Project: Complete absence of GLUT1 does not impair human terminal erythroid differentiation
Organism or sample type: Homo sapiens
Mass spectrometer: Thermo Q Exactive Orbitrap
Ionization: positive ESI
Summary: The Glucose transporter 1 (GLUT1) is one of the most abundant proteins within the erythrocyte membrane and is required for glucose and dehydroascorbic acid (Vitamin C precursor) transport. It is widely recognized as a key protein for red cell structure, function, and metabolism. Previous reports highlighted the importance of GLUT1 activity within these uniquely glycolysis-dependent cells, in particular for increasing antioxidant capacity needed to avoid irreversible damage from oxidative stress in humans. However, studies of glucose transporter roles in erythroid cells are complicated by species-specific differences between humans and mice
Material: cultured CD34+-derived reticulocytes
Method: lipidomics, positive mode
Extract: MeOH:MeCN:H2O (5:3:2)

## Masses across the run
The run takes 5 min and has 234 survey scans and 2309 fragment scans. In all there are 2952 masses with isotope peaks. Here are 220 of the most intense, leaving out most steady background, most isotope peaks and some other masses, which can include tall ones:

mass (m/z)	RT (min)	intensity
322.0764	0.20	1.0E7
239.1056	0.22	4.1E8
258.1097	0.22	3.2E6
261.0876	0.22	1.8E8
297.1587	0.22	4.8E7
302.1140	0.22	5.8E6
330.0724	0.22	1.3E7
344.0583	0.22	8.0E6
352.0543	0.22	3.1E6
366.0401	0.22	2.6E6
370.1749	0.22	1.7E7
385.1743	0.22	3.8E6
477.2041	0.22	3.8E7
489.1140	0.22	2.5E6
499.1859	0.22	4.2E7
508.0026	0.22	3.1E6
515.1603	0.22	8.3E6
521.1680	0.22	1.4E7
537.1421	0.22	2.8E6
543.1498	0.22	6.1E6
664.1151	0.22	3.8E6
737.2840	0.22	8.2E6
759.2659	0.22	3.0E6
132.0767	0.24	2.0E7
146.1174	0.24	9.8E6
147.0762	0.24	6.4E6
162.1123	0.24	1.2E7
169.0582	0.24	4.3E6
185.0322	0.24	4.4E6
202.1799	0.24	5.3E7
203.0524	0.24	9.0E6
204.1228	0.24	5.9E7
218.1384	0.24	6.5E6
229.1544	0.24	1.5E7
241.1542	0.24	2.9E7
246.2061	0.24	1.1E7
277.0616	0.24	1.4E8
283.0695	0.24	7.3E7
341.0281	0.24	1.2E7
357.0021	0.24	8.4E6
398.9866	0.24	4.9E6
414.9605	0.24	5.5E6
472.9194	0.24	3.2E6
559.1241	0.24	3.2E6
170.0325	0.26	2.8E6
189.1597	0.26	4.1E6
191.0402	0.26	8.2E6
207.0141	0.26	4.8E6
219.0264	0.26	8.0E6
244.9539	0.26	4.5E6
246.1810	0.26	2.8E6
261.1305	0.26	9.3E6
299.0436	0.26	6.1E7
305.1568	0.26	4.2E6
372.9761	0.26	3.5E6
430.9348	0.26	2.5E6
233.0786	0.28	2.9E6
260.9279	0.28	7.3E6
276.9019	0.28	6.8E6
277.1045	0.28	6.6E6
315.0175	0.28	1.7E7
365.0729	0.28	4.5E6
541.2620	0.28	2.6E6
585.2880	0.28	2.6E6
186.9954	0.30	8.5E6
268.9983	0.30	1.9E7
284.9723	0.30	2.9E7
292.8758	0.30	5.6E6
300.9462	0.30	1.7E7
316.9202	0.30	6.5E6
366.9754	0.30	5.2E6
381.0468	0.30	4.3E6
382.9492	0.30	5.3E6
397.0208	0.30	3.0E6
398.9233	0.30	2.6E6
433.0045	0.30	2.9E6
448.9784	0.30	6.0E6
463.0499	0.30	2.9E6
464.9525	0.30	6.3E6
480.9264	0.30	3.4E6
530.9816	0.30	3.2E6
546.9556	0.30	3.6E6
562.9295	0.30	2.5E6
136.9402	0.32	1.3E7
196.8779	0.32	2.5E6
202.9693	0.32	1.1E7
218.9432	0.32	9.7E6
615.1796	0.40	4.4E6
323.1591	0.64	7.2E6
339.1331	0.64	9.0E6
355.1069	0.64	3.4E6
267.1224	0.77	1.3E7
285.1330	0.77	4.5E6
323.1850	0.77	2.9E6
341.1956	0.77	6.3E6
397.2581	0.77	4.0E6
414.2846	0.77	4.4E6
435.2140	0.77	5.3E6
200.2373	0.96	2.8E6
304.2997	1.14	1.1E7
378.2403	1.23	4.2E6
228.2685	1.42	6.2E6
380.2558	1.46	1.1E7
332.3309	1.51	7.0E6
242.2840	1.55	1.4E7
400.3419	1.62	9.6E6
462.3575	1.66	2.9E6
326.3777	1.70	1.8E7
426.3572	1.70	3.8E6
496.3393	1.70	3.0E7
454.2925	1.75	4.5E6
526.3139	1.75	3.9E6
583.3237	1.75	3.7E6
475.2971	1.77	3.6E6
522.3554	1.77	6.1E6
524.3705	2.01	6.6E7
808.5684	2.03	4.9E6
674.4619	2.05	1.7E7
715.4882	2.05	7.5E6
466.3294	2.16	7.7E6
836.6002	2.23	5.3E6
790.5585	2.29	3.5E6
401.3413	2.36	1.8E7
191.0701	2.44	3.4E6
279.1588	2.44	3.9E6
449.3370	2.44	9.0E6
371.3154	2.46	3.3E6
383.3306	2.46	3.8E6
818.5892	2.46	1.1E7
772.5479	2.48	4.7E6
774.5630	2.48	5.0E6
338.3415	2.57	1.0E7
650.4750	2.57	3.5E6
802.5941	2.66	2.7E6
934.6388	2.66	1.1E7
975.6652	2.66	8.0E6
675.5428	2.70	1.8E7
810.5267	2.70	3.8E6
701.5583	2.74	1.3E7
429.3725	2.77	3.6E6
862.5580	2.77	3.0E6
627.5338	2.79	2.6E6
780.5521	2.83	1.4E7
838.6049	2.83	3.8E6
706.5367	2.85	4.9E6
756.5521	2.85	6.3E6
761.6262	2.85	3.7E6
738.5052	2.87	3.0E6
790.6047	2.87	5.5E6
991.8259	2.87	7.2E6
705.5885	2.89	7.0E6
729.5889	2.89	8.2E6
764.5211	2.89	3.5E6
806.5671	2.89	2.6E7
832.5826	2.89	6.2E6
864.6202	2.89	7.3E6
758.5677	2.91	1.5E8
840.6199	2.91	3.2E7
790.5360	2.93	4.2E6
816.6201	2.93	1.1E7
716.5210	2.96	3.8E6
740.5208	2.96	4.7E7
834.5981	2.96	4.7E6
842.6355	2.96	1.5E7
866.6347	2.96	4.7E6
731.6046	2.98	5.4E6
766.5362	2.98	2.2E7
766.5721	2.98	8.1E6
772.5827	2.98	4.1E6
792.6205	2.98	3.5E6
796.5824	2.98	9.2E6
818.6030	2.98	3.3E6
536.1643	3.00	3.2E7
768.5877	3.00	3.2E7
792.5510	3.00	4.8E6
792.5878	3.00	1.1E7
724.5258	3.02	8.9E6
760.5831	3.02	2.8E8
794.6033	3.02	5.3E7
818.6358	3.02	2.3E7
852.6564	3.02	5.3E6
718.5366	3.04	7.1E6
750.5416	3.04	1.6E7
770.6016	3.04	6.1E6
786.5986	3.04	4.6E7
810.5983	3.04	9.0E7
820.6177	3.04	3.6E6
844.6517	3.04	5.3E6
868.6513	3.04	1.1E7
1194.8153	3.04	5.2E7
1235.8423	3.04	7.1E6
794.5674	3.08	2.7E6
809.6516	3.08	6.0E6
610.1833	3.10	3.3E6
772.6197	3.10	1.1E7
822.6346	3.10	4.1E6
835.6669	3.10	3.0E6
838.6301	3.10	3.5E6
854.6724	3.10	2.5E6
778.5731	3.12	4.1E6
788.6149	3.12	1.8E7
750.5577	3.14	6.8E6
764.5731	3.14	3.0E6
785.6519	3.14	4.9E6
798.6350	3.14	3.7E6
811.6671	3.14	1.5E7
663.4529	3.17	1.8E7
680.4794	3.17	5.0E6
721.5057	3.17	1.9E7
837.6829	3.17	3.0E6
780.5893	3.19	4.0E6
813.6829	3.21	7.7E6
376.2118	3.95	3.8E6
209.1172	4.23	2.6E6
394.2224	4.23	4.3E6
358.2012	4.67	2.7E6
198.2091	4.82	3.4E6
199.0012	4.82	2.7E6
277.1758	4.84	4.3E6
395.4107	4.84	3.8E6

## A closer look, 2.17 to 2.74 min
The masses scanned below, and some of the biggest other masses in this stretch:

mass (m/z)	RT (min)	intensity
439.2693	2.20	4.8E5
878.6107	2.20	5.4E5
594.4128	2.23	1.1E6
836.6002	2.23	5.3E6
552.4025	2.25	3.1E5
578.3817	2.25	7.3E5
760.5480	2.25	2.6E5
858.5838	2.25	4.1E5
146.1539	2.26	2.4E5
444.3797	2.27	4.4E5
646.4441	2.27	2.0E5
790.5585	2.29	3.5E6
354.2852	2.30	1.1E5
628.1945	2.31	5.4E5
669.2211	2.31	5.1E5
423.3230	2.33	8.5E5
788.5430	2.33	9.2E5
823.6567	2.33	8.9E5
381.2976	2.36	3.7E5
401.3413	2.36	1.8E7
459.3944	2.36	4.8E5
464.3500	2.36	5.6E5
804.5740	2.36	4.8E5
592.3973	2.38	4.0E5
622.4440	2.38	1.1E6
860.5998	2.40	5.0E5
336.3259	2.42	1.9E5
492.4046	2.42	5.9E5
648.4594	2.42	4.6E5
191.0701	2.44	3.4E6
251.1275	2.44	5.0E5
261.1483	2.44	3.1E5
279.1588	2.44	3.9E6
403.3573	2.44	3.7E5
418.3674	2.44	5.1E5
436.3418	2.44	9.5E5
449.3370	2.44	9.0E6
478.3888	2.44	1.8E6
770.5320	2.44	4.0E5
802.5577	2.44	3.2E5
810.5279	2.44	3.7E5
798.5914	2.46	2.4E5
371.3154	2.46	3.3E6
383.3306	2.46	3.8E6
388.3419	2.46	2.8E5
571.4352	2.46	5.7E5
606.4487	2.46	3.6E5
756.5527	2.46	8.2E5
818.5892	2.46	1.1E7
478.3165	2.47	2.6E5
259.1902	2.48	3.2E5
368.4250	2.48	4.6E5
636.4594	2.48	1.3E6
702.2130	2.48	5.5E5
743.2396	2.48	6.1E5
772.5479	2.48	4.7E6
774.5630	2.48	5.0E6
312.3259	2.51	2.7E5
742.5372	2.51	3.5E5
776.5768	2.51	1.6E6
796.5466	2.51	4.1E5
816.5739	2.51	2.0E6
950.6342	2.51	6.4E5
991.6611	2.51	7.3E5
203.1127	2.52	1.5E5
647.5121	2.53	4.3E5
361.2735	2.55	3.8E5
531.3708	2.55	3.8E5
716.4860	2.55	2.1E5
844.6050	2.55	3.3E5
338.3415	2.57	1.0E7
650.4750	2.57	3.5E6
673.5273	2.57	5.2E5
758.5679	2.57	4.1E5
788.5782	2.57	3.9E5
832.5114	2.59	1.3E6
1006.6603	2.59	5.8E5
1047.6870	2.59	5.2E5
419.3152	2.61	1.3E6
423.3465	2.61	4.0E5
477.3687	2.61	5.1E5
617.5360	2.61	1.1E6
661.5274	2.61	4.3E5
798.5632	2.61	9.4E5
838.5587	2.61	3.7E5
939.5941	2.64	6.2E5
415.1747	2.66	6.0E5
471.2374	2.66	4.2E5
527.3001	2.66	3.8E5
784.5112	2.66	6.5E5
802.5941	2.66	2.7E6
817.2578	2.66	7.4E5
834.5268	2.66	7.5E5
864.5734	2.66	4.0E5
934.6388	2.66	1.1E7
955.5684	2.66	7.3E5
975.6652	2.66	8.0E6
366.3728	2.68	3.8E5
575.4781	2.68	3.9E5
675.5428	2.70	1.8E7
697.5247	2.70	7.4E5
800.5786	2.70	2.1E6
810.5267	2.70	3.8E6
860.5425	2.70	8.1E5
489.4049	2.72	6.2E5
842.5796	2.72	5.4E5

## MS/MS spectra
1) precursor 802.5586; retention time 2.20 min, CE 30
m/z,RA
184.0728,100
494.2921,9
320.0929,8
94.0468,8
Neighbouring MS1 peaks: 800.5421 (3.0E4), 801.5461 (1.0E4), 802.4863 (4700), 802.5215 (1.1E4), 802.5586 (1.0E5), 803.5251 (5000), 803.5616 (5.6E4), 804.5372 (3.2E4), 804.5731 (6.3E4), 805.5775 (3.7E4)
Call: Tentative composition C43H81NO10P+. Estimated probability 0.57.

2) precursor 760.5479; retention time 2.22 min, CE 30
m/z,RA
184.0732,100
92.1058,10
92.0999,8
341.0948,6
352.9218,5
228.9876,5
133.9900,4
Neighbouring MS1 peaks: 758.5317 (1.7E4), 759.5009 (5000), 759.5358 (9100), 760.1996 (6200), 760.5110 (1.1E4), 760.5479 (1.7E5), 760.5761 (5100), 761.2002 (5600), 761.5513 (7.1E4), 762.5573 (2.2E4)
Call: Tentative composition C41H79NO9P+.
Peak assignments: 184.0732 C5H15NO4P+

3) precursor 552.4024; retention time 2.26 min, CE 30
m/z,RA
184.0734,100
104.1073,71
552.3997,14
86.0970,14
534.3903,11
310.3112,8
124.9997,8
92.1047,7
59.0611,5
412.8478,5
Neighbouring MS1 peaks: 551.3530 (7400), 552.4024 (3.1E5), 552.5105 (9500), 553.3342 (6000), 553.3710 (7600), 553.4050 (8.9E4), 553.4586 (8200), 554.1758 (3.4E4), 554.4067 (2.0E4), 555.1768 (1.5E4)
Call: [M+H]+ of LPC 20:0, C28H58NO7P (rule-based lipid annotation).
Peak assignments: 552.3997 C28H59NO7P+ precursor; 310.3112 C20H40NO+; 184.0734 C5H15NO4P+; 124.9997 C2H6O4P+; 104.1073 C5H14NO+; 86.0970 C5H12N+

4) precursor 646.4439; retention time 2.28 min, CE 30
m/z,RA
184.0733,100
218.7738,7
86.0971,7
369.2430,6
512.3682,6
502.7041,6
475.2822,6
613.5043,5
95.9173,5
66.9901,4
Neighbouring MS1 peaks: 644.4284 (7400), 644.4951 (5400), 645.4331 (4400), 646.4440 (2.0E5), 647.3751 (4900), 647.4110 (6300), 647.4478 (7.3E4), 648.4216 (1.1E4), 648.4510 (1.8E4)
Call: phosphatidylcholine; PC 26:2; C34H64NO8P; [M+H]+. Sum composition; the individual chains are not resolved.
Peak assignments: 475.2822 C24H44O7P+; 184.0733 C5H15NO4P+; 86.0971 C5H12N+

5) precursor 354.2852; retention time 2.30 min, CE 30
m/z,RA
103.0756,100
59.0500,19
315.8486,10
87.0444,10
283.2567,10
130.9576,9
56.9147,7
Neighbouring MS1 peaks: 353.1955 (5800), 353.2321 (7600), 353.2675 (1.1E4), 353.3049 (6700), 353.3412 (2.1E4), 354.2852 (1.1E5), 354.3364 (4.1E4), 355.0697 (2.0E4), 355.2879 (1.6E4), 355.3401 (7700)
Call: Likely formula C17H36O6 ([M+NH4]+, ion C17H40NO6+). Estimated probability 0.91.
Peak assignments: 103.0756 C5H11O2+; 87.0444 C4H7O2+; 59.0500 C3H7O+
Ranked candidates for C17H36O6 [M+NH4]+: 0.27 CCCCOCCOCCOCOCCOCCOCCCC; 0.73 other

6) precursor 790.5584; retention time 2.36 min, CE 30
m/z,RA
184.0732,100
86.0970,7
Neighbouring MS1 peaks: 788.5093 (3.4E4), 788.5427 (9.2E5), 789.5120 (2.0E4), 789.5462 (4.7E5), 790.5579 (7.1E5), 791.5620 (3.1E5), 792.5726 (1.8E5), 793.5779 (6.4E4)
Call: Likely formula C42H80NO10P ([M+H]+, ion C42H81NO10P+). Estimated probability 0.93.
Peak assignments: 184.0732 C5H15NO4P+; 86.0970 C5H12N+

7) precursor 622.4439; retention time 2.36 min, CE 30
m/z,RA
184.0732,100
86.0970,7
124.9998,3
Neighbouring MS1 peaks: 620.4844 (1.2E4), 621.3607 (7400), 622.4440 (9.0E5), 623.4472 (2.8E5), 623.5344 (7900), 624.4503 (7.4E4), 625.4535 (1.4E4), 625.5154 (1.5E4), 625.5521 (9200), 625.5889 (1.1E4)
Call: Fragments are those of a phosphatidylcholine. Mass fits PC 24:0, C32H64NO8P, as [M+H]+. Sum composition; the individual chains are not resolved.
Peak assignments: 184.0732 C5H15NO4P+; 86.0970 C5H12N+

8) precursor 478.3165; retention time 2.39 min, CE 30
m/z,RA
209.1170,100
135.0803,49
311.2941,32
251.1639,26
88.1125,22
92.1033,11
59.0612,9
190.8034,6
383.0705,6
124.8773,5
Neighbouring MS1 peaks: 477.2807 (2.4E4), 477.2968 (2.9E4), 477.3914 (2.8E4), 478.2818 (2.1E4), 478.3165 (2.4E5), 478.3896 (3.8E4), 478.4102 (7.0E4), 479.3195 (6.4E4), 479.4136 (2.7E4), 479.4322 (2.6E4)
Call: Composition C27H44NO6+; not identified further. Estimated probability 0.95. Class: Benzene and substituted derivatives.
Peak assignments: 209.1170 C12H17O3+; 135.0803 C9H11O+

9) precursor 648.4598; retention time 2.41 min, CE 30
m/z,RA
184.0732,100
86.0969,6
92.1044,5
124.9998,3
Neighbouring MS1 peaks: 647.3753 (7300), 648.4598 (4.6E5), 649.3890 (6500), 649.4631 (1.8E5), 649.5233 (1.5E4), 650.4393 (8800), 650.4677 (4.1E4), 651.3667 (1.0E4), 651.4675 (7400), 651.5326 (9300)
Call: phosphatidylcholine; PC 26:1; C34H66NO8P; [M+H]+.
Peak assignments: 184.0732 C5H15NO4P+; 86.0969 C5H12N+

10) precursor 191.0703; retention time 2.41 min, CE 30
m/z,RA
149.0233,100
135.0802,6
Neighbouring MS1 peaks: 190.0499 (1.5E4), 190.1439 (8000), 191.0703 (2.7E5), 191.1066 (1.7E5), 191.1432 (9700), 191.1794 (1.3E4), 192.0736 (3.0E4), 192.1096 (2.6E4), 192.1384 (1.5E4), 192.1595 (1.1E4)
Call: Composition C11H11O3+; not identified further. Estimated probability 0.99.
Peak assignments: 149.0233 C8H5O3+; 135.0802 C9H11O+
Ranked candidates for C11H12O4 [M+H-H2O]+: 0.24 2-propoxycarbonylbenzoic acid, CCCOC(=O)c1ccccc1C(=O)O; 0.76 other

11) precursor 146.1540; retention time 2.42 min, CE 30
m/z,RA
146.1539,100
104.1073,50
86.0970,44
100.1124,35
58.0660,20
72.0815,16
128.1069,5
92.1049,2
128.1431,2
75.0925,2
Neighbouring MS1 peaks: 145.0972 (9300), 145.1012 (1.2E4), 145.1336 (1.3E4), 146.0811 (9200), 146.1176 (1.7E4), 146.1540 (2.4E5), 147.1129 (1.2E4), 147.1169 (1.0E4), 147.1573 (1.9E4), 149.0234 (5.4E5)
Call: Likely formula C8H19NO ([M+H]+, ion C8H20NO+). Estimated probability 0.90. Class: Organonitrogen compounds.
Peak assignments: 146.1539 C8H20NO+ precursor; 128.1431 C8H18N+; 104.1073 C5H14NO+; 100.1124 C6H14N+; 86.0970 C5H12N+; 72.0815 C4H10N+; 58.0660 C3H8N+
Ranked candidates for C8H19NO [M+H]+: 0.31 N-ethyl-N-propylpropan-1-amine oxide, CCC[N+]([O-])(CC)CCC; 0.06 CCCC[N+](C)([O-])CCC (in silico); 0.63 other

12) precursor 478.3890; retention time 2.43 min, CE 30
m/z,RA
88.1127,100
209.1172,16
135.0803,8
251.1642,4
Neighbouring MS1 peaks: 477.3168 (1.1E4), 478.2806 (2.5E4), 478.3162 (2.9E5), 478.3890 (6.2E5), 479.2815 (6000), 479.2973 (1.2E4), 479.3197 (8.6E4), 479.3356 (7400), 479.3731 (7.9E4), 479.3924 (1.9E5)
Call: Tentative composition C29H52NO4+. Estimated probability 0.83.
Peak assignments: 251.1642 C15H23O3+; 209.1172 C12H17O3+; 135.0803 C9H11O+; 88.1127 C5H14N+

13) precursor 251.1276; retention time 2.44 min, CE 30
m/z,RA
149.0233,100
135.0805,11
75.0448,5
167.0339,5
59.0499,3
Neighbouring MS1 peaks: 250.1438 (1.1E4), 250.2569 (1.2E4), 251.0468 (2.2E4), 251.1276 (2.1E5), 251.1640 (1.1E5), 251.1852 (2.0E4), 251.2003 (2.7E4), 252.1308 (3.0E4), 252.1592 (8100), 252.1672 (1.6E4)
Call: Likely formula C14H18O4 ([M+H]+, ion C14H19O4+). Estimated probability 1.00.
Peak assignments: 167.0339 C8H7O4+; 149.0233 C8H5O3+; 135.0805 C9H11O+; 75.0448 C3H7O2+
Ranked candidates for C14H18O4 [M+H]+: 0.17 Diisopropyl phthalate, CC(C)OC(=O)c1ccccc1C(=O)OC(C)C; 0.07 Dipropyl phthalate, CCCOC(=O)c1ccccc1C(=O)OCCC; 0.76 other

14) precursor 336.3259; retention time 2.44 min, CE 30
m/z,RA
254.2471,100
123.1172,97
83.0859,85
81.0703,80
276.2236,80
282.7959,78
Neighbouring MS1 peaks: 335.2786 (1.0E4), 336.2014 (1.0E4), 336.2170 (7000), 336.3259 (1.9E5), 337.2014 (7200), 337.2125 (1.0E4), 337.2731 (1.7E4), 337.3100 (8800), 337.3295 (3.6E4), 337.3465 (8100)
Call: Tentative composition C22H42NO+. This scan alone may not settle the call. Estimated probability 0.70.
Peak assignments: 123.1172 C9H15+; 83.0859 C6H11+; 81.0703 C6H9+

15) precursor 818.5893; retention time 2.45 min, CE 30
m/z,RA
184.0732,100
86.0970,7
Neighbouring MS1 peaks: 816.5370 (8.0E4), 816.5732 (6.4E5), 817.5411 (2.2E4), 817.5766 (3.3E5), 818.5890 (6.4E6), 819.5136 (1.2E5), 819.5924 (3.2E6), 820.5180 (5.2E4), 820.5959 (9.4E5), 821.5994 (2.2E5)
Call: A weak lead: PC 36:2;O2, C44H84NO10P, [M+H]+. Estimated probability 0.67.
Peak assignments: 184.0732 C5H15NO4P+; 86.0970 C5H12N+

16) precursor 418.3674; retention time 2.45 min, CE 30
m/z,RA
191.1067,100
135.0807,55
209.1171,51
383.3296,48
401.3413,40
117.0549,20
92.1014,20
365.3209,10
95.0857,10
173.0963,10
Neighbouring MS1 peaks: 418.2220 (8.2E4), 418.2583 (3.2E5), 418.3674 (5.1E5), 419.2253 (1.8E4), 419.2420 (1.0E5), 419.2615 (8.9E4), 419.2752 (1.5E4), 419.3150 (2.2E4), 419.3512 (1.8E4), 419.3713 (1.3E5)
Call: Composition C27H48NO2+; not identified further. This ion alone may not settle the call.

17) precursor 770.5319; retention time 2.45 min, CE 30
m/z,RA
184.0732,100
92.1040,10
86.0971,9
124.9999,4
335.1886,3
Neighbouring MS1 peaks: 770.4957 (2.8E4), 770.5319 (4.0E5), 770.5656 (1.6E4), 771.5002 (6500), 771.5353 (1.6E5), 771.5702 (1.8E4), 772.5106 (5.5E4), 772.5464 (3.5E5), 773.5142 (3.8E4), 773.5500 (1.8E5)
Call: A weak lead: PC 34:4;O, C42H76NO9P, [M+H]+. Estimated probability 0.66.
Peak assignments: 184.0732 C5H15NO4P+; 124.9999 C2H6O4P+; 86.0971 C5H12N+

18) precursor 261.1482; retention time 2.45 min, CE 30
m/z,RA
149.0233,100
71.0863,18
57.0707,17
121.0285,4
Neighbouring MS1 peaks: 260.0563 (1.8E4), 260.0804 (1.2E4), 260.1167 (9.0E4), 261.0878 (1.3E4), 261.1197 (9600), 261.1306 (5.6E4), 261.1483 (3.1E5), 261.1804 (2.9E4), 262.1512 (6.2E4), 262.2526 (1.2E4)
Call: [M+H-H2O]+ of C16H22O4; best candidate, uncertain: MEHP, CCCCC(CC)COC(=O)c1ccccc1C(=O)O. Estimated probability 0.65.
Peak assignments: 149.0233 C8H5O3+; 121.0285 C7H5O2+; 71.0863 C5H11+; 57.0707 C4H9+
Ranked candidates for C16H22O4 [M+H-H2O]+: 0.65 MEHP, CCCCC(CC)COC(=O)c1ccccc1C(=O)O; 0.09 Octyl hydrogen phthalate, CCCCCCCCOC(=O)c1ccccc1C(=O)O; 0.26 other

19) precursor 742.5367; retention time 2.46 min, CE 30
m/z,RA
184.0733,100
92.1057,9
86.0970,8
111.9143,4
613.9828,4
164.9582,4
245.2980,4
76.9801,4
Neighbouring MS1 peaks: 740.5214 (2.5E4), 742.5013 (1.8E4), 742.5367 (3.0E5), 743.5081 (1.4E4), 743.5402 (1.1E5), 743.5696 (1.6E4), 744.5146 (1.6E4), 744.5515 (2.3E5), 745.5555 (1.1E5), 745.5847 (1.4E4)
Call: Tentative composition C41H77NO8P+. Estimated probability 0.72.
Peak assignments: 184.0733 C5H15NO4P+; 164.9582 C3H2O6P+; 86.0970 C5H12N+

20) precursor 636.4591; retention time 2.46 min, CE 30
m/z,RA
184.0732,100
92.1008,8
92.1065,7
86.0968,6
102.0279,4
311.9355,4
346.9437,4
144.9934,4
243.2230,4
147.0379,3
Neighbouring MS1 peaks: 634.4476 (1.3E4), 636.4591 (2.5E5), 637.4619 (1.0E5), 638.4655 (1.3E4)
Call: Level 3: PC 25:0 | C33H66NO8P | [M+H]+. Only the total of carbons and double bonds is known.
Peak assignments: 184.0732 C5H15NO4P+; 86.0968 C5H12N+

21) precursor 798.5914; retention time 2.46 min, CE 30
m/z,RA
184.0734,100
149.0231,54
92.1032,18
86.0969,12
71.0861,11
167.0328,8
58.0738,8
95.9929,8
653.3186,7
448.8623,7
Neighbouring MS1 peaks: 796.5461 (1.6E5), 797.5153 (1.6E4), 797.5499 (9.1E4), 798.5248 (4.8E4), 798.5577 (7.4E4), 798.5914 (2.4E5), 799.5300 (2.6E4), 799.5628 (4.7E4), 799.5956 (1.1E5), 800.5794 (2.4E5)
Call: Low-mass fragments fit 86.0969 C5H12N+, 71.0861 C5H11+.

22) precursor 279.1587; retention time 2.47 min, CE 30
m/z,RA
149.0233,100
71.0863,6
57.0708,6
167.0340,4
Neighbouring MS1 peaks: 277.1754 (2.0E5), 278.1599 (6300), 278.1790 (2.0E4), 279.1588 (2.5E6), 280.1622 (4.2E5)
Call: Elutes with scan 18, and together they fit one molecule, C16H22O4, as [M+H-H2O]+ there and [M+H]+ here. [M+H]+ of C16H22O4; best candidate, uncertain: MEHP, CCCCC(CC)COC(=O)c1ccccc1C(=O)O. Estimated probability 0.58.
Peak assignments: 167.0340 C8H7O4+; 149.0233 C8H5O3+; 71.0863 C5H11+; 57.0708 C4H9+
Ranked candidates for C16H22O4 [M+H]+: 0.58 MEHP, CCCCC(CC)COC(=O)c1ccccc1C(=O)O; 0.04 Octyl hydrogen phthalate, CCCCCCCCOC(=O)c1ccccc1C(=O)O; 0.38 other

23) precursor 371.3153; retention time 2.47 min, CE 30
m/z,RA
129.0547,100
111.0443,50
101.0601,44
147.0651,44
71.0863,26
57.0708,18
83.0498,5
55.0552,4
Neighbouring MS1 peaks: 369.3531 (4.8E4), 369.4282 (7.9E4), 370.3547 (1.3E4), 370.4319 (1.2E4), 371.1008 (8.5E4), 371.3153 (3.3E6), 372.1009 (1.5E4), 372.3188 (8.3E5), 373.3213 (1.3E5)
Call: [M+H]+ of Di(2-ethylhexyl) adipate (C22H42O4); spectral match. CCCCC(CC)COC(=O)CCCCC(=O)OCC(CC)CCCC.
Peak assignments: 147.0651 C6H11O4+; 129.0547 C6H9O3+; 111.0443 C6H7O2+; 101.0601 C5H9O2+; 83.0498 C5H7O+; 71.0863 C5H11+; 57.0708 C4H9+ (*CCCC); 55.0552 C4H7+

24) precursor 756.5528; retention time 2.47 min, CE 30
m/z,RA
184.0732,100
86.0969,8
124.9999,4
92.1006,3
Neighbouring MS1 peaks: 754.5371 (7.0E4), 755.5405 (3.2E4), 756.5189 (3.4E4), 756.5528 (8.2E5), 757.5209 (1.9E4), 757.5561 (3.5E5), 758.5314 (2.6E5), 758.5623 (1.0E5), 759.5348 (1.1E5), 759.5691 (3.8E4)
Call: PC 34:3, C42H78NO8P, [M+H]+; phosphatidylcholine by its class-specific fragments.
Peak assignments: 184.0732 C5H15NO4P+; 86.0969 C5H12N+

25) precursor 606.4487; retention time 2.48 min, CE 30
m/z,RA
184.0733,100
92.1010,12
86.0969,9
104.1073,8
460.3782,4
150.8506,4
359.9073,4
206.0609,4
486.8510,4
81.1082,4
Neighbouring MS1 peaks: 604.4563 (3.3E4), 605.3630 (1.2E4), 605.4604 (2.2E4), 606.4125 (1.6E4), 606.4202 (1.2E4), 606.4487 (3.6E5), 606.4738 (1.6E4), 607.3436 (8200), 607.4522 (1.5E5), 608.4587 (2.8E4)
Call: LPC 24:1, C32H64NO7P, [M+H]+; lysophosphatidylcholine by its class-specific fragments. Double-bond position and branching are not determined.
Peak assignments: 184.0733 C5H15NO4P+; 104.1073 C5H14NO+; 86.0969 C5H12N+

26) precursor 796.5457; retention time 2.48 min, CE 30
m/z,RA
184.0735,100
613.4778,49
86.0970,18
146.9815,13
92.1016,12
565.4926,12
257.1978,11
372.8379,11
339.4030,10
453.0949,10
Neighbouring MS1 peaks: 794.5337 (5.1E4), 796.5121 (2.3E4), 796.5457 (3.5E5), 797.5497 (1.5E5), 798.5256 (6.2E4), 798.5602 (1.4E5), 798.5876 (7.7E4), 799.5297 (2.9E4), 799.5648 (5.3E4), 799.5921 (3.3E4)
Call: Composition C42H80NNaO9P+; not identified further. This ion alone may not settle the call. Estimated probability 0.93.
Peak assignments: 613.4778 C39H66O3P+; 146.9815 C2H5NaO4P+; 86.0970 C5H12N+

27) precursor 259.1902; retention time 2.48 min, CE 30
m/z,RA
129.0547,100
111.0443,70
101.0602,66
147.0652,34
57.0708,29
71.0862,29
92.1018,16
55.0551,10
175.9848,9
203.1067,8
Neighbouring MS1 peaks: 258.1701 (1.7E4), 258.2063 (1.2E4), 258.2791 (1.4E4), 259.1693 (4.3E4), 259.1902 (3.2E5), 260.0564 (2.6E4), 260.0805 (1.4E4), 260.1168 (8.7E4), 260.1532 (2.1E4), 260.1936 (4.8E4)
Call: [M+H]+ of C14H26O4; probably Mono(2-ethylhexyl) adipate, CCCCC(CC)COC(=O)CCCCC(=O)O or a near isomer. Estimated probability 0.82.
Peak assignments: 147.0652 C6H11O4+; 129.0547 C6H9O3+; 111.0443 C6H7O2+; 101.0602 C5H9O2+; 71.0862 C5H11+; 57.0708 C4H9+; 55.0551 C4H7+
Ranked candidates for C14H26O4 [M+H]+: 0.40 Mono(2-ethylhexyl) adipate, CCCCC(CC)COC(=O)CCCCC(=O)O; 0.04 Diisobutyl adipate, CC(C)COC(=O)CCCCC(=O)OCC(C)C; 0.56 other

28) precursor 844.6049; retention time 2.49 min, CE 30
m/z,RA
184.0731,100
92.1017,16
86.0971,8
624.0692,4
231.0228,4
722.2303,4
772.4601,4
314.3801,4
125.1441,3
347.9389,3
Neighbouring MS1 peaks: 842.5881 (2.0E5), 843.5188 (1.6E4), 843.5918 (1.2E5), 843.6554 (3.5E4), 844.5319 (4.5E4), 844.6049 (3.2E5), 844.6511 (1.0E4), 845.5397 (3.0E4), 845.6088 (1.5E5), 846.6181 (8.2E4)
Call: A weak lead: PC 38:3;O2, C46H86NO10P, [M+H]+. This scan alone may not settle the call. Estimated probability 0.69.
Peak assignments: 184.0731 C5H15NO4P+; 86.0971 C5H12N+

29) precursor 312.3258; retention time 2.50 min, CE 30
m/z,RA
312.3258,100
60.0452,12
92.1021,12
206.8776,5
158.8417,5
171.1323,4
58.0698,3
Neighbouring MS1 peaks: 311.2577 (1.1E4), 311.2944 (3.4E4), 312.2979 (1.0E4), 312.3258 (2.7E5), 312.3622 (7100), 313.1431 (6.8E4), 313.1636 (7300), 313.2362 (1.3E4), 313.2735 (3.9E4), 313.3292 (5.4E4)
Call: Composition C20H42NO+; not identified further. This scan alone may not settle the call.

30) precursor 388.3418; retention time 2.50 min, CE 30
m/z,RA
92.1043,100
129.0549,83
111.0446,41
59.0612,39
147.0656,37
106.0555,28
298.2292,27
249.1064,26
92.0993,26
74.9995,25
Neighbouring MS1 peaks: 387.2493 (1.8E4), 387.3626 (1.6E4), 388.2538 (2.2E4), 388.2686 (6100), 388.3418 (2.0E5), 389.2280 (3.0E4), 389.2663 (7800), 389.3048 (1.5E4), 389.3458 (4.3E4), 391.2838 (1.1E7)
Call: Elutes with scan 23, and together they fit one molecule, C22H42O4, as [M+H]+ there and [M+NH4]+ here. The ion is then C22H46NO4+.

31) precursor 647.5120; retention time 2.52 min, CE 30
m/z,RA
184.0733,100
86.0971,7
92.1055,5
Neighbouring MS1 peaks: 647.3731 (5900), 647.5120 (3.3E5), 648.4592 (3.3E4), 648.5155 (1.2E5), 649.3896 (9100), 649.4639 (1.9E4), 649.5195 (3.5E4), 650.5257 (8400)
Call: sphingomyelin; SM 30:1;O2; C35H71N2O6P; [M+H]+.
Peak assignments: 184.0733 C5H15NO4P+; 86.0971 C5H12N+

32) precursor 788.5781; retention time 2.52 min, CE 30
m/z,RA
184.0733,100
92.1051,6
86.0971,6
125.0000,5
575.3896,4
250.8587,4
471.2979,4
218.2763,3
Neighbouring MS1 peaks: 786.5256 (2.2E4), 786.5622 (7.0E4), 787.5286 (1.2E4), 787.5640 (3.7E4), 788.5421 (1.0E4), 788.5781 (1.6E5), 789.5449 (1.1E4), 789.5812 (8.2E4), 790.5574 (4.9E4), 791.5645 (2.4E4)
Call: Likely formula C43H82NO9P ([M+H]+, ion C43H83NO9P+). This scan alone may not settle the call. Estimated probability 0.75.
Peak assignments: 184.0733 C5H15NO4P+; 125.0000 C2H6O4P+; 86.0971 C5H12N+

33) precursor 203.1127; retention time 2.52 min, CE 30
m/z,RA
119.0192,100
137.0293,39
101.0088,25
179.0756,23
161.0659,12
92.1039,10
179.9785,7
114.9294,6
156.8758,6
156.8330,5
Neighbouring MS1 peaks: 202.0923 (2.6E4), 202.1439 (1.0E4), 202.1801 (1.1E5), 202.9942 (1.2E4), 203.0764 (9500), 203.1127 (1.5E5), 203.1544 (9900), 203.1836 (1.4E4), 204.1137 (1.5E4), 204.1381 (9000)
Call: Probably not a sample metabolite as such: magnesium adduct ion, MgC8H19O4+. Estimated probability 0.80.

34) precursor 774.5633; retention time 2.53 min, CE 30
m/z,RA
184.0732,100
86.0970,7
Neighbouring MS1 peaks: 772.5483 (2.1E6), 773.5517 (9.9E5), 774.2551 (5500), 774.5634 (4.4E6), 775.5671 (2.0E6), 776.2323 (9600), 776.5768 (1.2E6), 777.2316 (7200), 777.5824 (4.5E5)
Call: Probably PC 34:2;O, C42H80NO9P, as [M+H]+. Estimated probability 0.86.
Peak assignments: 184.0732 C5H15NO4P+; 86.0970 C5H12N+

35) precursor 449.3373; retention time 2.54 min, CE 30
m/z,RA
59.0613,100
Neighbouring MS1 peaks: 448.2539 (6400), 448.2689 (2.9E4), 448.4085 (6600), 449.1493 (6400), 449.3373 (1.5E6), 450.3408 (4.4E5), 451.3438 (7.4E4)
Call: Tentative composition C26H45N2O4+. Estimated probability 0.65.
Peak assignments: 59.0613 C2H7N2+

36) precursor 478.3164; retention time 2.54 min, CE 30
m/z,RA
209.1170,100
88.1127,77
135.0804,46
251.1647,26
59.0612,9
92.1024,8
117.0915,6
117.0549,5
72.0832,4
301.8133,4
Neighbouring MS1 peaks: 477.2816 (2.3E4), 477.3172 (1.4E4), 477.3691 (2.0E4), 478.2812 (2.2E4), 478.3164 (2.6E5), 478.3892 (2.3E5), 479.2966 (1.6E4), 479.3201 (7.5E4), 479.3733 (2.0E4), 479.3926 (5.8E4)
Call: Tentative composition C27H44NO6+. Estimated probability 0.81. The spectrum may be mixed.
Peak assignments: 251.1647 C15H23O3+; 209.1170 C12H17O3+; 135.0804 C9H11O+; 117.0915 C6H13O2+; 117.0549 C5H9O3+

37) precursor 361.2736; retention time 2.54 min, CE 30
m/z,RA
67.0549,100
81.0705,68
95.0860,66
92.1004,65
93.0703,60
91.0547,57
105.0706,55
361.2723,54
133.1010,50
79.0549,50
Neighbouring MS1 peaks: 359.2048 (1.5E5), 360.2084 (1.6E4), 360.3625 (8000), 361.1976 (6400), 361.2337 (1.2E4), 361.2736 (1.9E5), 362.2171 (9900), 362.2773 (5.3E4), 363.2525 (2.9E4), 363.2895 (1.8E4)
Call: Candidate ion formulas, none certain: C23H37O3+, score 0.79. If C23H37O3+: fragments: 133.1010 C10H13+, 105.0706 C8H9+, 95.0860 C7H11+, 93.0703 C7H9+, 91.0547 C7H7+, 81.0705 C6H9+, 79.0549 C6H7+, 67.0549 C5H7+. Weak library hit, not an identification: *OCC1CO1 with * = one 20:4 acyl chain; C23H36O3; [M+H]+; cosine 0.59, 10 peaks.

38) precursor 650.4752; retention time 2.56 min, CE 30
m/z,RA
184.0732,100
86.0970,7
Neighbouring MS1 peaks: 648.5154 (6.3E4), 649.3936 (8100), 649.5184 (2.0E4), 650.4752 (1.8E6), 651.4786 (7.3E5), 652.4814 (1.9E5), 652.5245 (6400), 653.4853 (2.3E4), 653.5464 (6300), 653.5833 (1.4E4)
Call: Composition C34H69NO8P+; not identified further. Estimated probability 1.00.
Peak assignments: 184.0732 C5H15NO4P+; 86.0970 C5H12N+

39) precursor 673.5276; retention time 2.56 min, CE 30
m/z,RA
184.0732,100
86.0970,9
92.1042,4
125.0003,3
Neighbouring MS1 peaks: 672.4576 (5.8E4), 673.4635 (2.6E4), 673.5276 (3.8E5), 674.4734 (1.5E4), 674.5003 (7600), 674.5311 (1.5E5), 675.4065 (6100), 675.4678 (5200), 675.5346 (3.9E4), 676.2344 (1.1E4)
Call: Fragments are those of a sphingomyelin. Mass fits SM 32:2;O2, C37H73N2O6P, as [M+H]+. Only the total of carbons and double bonds is known.
Peak assignments: 184.0732 C5H15NO4P+; 86.0970 C5H12N+

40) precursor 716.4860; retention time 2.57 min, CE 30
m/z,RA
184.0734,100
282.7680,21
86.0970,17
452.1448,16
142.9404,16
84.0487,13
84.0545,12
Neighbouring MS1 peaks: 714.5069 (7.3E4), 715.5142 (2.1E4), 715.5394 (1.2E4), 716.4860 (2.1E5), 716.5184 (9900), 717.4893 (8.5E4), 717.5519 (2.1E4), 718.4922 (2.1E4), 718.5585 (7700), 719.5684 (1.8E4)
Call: Tentative composition C38H71NO9P+. Estimated probability 0.59.
Peak assignments: 184.0734 C5H15NO4P+; 86.0970 C5H12N+

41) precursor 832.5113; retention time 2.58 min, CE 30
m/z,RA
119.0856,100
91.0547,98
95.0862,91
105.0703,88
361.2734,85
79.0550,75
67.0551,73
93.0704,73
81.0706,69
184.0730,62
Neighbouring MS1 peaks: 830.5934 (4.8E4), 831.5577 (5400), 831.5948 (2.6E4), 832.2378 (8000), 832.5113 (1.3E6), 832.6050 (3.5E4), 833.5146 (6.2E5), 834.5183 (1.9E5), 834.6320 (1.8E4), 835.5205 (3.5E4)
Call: Probably PS 40:8, C46H74NO10P, as [M+H]+. Estimated probability 0.74.
Peak assignments: 184.0730 C5H15NO4P+; 119.0856 C9H11+; 105.0703 C8H9+; 95.0862 C7H11+; 93.0704 C7H9+; 91.0547 C7H7+; 81.0706 C6H9+; 79.0550 C6H7+; 67.0551 C5H7+

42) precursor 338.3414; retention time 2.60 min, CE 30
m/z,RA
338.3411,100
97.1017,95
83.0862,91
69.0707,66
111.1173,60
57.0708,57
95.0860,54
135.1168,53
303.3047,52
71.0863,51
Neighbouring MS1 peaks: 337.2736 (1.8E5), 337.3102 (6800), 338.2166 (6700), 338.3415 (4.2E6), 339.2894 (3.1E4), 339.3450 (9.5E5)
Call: A weak lead: FA 22:1 amide, C22H43NO, [M+H]+. Estimated probability 0.58.
Peak assignments: 338.3411 C22H44NO+ precursor; 303.3047 C22H39+; 135.1168 C10H15+; 111.1173 C8H15+; 97.1017 C7H13+; 95.0860 C7H11+; 83.0862 C6H11+; 71.0863 C5H11+; 69.0707 C5H9+; 57.0708 C4H9+

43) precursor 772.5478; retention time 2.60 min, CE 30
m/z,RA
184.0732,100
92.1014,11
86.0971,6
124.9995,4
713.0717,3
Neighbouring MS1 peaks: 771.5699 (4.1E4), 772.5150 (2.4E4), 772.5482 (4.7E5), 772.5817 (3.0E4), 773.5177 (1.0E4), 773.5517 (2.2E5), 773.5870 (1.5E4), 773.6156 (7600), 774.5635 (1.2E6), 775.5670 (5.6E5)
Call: Probably PC 34:3;O, C42H78NO9P, as [M+H]+. Estimated probability 0.85.
Peak assignments: 184.0732 C5H15NO4P+; 86.0971 C5H12N+

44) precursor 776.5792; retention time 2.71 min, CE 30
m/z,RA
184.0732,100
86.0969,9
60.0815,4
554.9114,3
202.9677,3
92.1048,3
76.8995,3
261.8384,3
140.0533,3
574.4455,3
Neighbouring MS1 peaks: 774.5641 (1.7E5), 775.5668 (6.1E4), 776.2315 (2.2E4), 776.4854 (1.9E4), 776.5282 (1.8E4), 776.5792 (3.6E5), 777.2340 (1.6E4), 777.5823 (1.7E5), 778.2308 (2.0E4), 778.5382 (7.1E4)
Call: Probably PC 34:1;O, C42H82NO9P, as [M+H]+. Estimated probability 0.72.
Peak assignments: 184.0732 C5H15NO4P+; 86.0969 C5H12N+; 60.0815 C3H10N+

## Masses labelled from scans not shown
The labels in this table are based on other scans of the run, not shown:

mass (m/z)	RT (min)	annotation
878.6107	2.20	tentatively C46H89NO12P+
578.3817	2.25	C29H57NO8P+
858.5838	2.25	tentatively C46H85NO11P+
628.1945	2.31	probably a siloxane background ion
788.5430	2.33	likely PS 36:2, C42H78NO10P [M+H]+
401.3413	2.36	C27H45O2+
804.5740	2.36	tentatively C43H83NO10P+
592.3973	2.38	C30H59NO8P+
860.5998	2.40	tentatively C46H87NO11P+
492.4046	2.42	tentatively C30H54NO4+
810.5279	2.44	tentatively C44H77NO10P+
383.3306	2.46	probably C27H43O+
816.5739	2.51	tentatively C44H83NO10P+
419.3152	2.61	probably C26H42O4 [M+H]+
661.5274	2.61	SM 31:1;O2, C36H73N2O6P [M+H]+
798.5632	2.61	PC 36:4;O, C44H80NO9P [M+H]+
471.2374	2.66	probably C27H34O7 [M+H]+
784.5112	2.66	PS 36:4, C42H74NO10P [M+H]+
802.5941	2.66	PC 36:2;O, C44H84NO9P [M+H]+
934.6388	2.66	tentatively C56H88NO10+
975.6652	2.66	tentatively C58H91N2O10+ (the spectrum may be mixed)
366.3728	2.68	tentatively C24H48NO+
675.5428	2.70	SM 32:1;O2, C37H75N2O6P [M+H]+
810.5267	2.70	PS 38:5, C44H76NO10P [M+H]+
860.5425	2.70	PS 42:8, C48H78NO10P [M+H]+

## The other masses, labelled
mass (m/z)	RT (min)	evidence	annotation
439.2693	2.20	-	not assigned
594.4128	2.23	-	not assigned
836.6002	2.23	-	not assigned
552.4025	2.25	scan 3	LPC 20:0, C28H58NO7P [M+H]+
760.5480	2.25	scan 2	tentatively C41H79NO9P+
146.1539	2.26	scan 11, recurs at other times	probably C8H19NO [M+H]+ (perhaps background, or a peak's tail)
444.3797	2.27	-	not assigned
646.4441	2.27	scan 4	PC 26:2, C34H64NO8P [M+H]+
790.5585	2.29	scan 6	probably C42H80NO10P [M+H]+
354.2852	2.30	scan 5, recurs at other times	probably C17H36O6 [M+NH4]+ (perhaps background, or a peak's tail)
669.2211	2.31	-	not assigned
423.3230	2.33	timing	probably [M+Na]+ of the molecule that gives 401.3413 (C27H44O2)
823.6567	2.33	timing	probably [2M+Na]+ of the molecule that gives 401.3413 (C27H44O2)
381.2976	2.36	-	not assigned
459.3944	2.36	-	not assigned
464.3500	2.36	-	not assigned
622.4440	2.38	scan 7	PC 24:0, C32H64NO8P [M+H]+
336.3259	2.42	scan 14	tentatively C22H42NO+
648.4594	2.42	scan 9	PC 26:1, C34H66NO8P [M+H]+
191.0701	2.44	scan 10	C11H11O3+
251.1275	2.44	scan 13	probably C14H18O4 [M+H]+
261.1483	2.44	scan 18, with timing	probably [M+H-H2O]+ of the molecule that gives 279.1588 (tentatively MEHP), usually a lab contaminant
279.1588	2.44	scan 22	tentatively MEHP, C16H22O4 [M+H]+, usually a lab contaminant
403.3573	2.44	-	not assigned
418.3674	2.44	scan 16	probably C27H48NO2+
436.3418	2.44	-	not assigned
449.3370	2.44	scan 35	tentatively C26H45N2O4+
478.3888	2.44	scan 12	tentatively C29H52NO4+
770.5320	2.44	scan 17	tentatively PC 34:4;O, C42H76NO9P [M+H]+
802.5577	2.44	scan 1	tentatively C43H81NO10P+
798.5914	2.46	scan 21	not assigned
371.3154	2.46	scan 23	putatively Di(2-ethylhexyl) adipate, C22H42O4 [M+H]+, usually a lab contaminant
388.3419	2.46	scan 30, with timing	probably [M+NH4]+ of the molecule that gives 371.3154 (putatively Di(2-ethylhexyl) adipate), usually a lab contaminant
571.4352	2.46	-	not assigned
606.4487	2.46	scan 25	LPC 24:1, C32H64NO7P [M+H]+
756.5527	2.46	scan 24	PC 34:3, C42H78NO8P [M+H]+
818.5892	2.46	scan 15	tentatively PC 36:2;O2, C44H84NO10P [M+H]+
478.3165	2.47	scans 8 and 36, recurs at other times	C27H44NO6+ (perhaps background, or a peak's tail)
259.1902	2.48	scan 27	likely Mono(2-ethylhexyl) adipate or an isomer, C14H26O4 [M+H]+, usually a lab contaminant
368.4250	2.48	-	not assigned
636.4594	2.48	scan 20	PC 25:0, C33H66NO8P [M+H]+
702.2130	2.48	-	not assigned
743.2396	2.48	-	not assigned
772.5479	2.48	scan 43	likely PC 34:3;O, C42H78NO9P [M+H]+
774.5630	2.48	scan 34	likely PC 34:2;O, C42H80NO9P [M+H]+
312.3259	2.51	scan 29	probably C20H42NO+
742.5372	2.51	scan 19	tentatively C41H77NO8P+
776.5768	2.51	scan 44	likely PC 34:1;O, C42H82NO9P [M+H]+
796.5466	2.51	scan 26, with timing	probably [M+Na]+ of the molecule that gives 774.5630 (likely PC 34:2;O)
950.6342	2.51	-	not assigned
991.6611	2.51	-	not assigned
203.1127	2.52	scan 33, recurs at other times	probably a magnesium adduct ion (perhaps background, or a peak's tail)
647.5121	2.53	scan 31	SM 30:1;O2, C35H71N2O6P [M+H]+
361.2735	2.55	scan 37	not assigned
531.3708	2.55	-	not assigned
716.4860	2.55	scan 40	tentatively C38H71NO9P+
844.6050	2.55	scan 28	tentatively PC 38:3;O2, C46H86NO10P [M+H]+
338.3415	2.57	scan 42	tentatively FA 22:1 amide, C22H43NO [M+H]+, usually a lab contaminant
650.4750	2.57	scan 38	C34H69NO8P+
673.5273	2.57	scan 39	SM 32:2;O2, C37H73N2O6P [M+H]+
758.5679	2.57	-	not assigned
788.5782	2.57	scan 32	probably C43H82NO9P [M+H]+
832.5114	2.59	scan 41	likely PS 40:8, C46H74NO10P [M+H]+
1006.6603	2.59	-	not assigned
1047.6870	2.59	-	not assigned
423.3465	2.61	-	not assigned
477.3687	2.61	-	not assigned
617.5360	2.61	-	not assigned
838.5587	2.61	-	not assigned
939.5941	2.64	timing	probably [M+Na]+ of the molecule that gives 934.6388 (tentatively C56H84O10)
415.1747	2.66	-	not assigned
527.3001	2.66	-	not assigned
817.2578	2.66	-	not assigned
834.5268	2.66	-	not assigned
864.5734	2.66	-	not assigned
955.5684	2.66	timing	probably [M+K]+ of the molecule that gives 934.6388 (tentatively C56H84O10)
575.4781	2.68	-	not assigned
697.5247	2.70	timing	probably [M+Na]+ of the molecule that gives 675.5428 (SM 32:1;O2)
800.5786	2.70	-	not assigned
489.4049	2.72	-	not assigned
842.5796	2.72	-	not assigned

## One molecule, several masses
- At 2.36 min, 3 masses probably come from one molecule, C27H44O2: 401.3413 [M+H]+, 423.3230 [M+Na]+ and 823.6567 [2M+Na]+.
- At 2.44 min, 2 masses probably come from one molecule, tentatively MEHP (C16H22O4), usually a lab contaminant: 279.1588 [M+H]+ and 261.1483 [M+H-H2O]+.
- At 2.46 min, 2 masses probably come from one molecule, putatively Di(2-ethylhexyl) adipate (C22H42O4), usually a lab contaminant: 371.3154 [M+H]+ and 388.3419 [M+NH4]+.
- At 2.48 min, 2 masses probably come from one molecule, likely PC 34:2;O (C42H80NO9P): 774.5630 [M+H]+ and 796.5466 [M+Na]+.
- At 2.66 min, 3 masses probably come from one molecule, C56H84O10: 934.6388 [M+NH4]+, 939.5941 [M+Na]+ and 955.5684 [M+K]+.
- At 2.70 min, 2 masses probably come from one molecule, SM 32:1;O2 (C37H75N2O6P): 675.5428 [M+H]+ and 697.5247 [M+Na]+.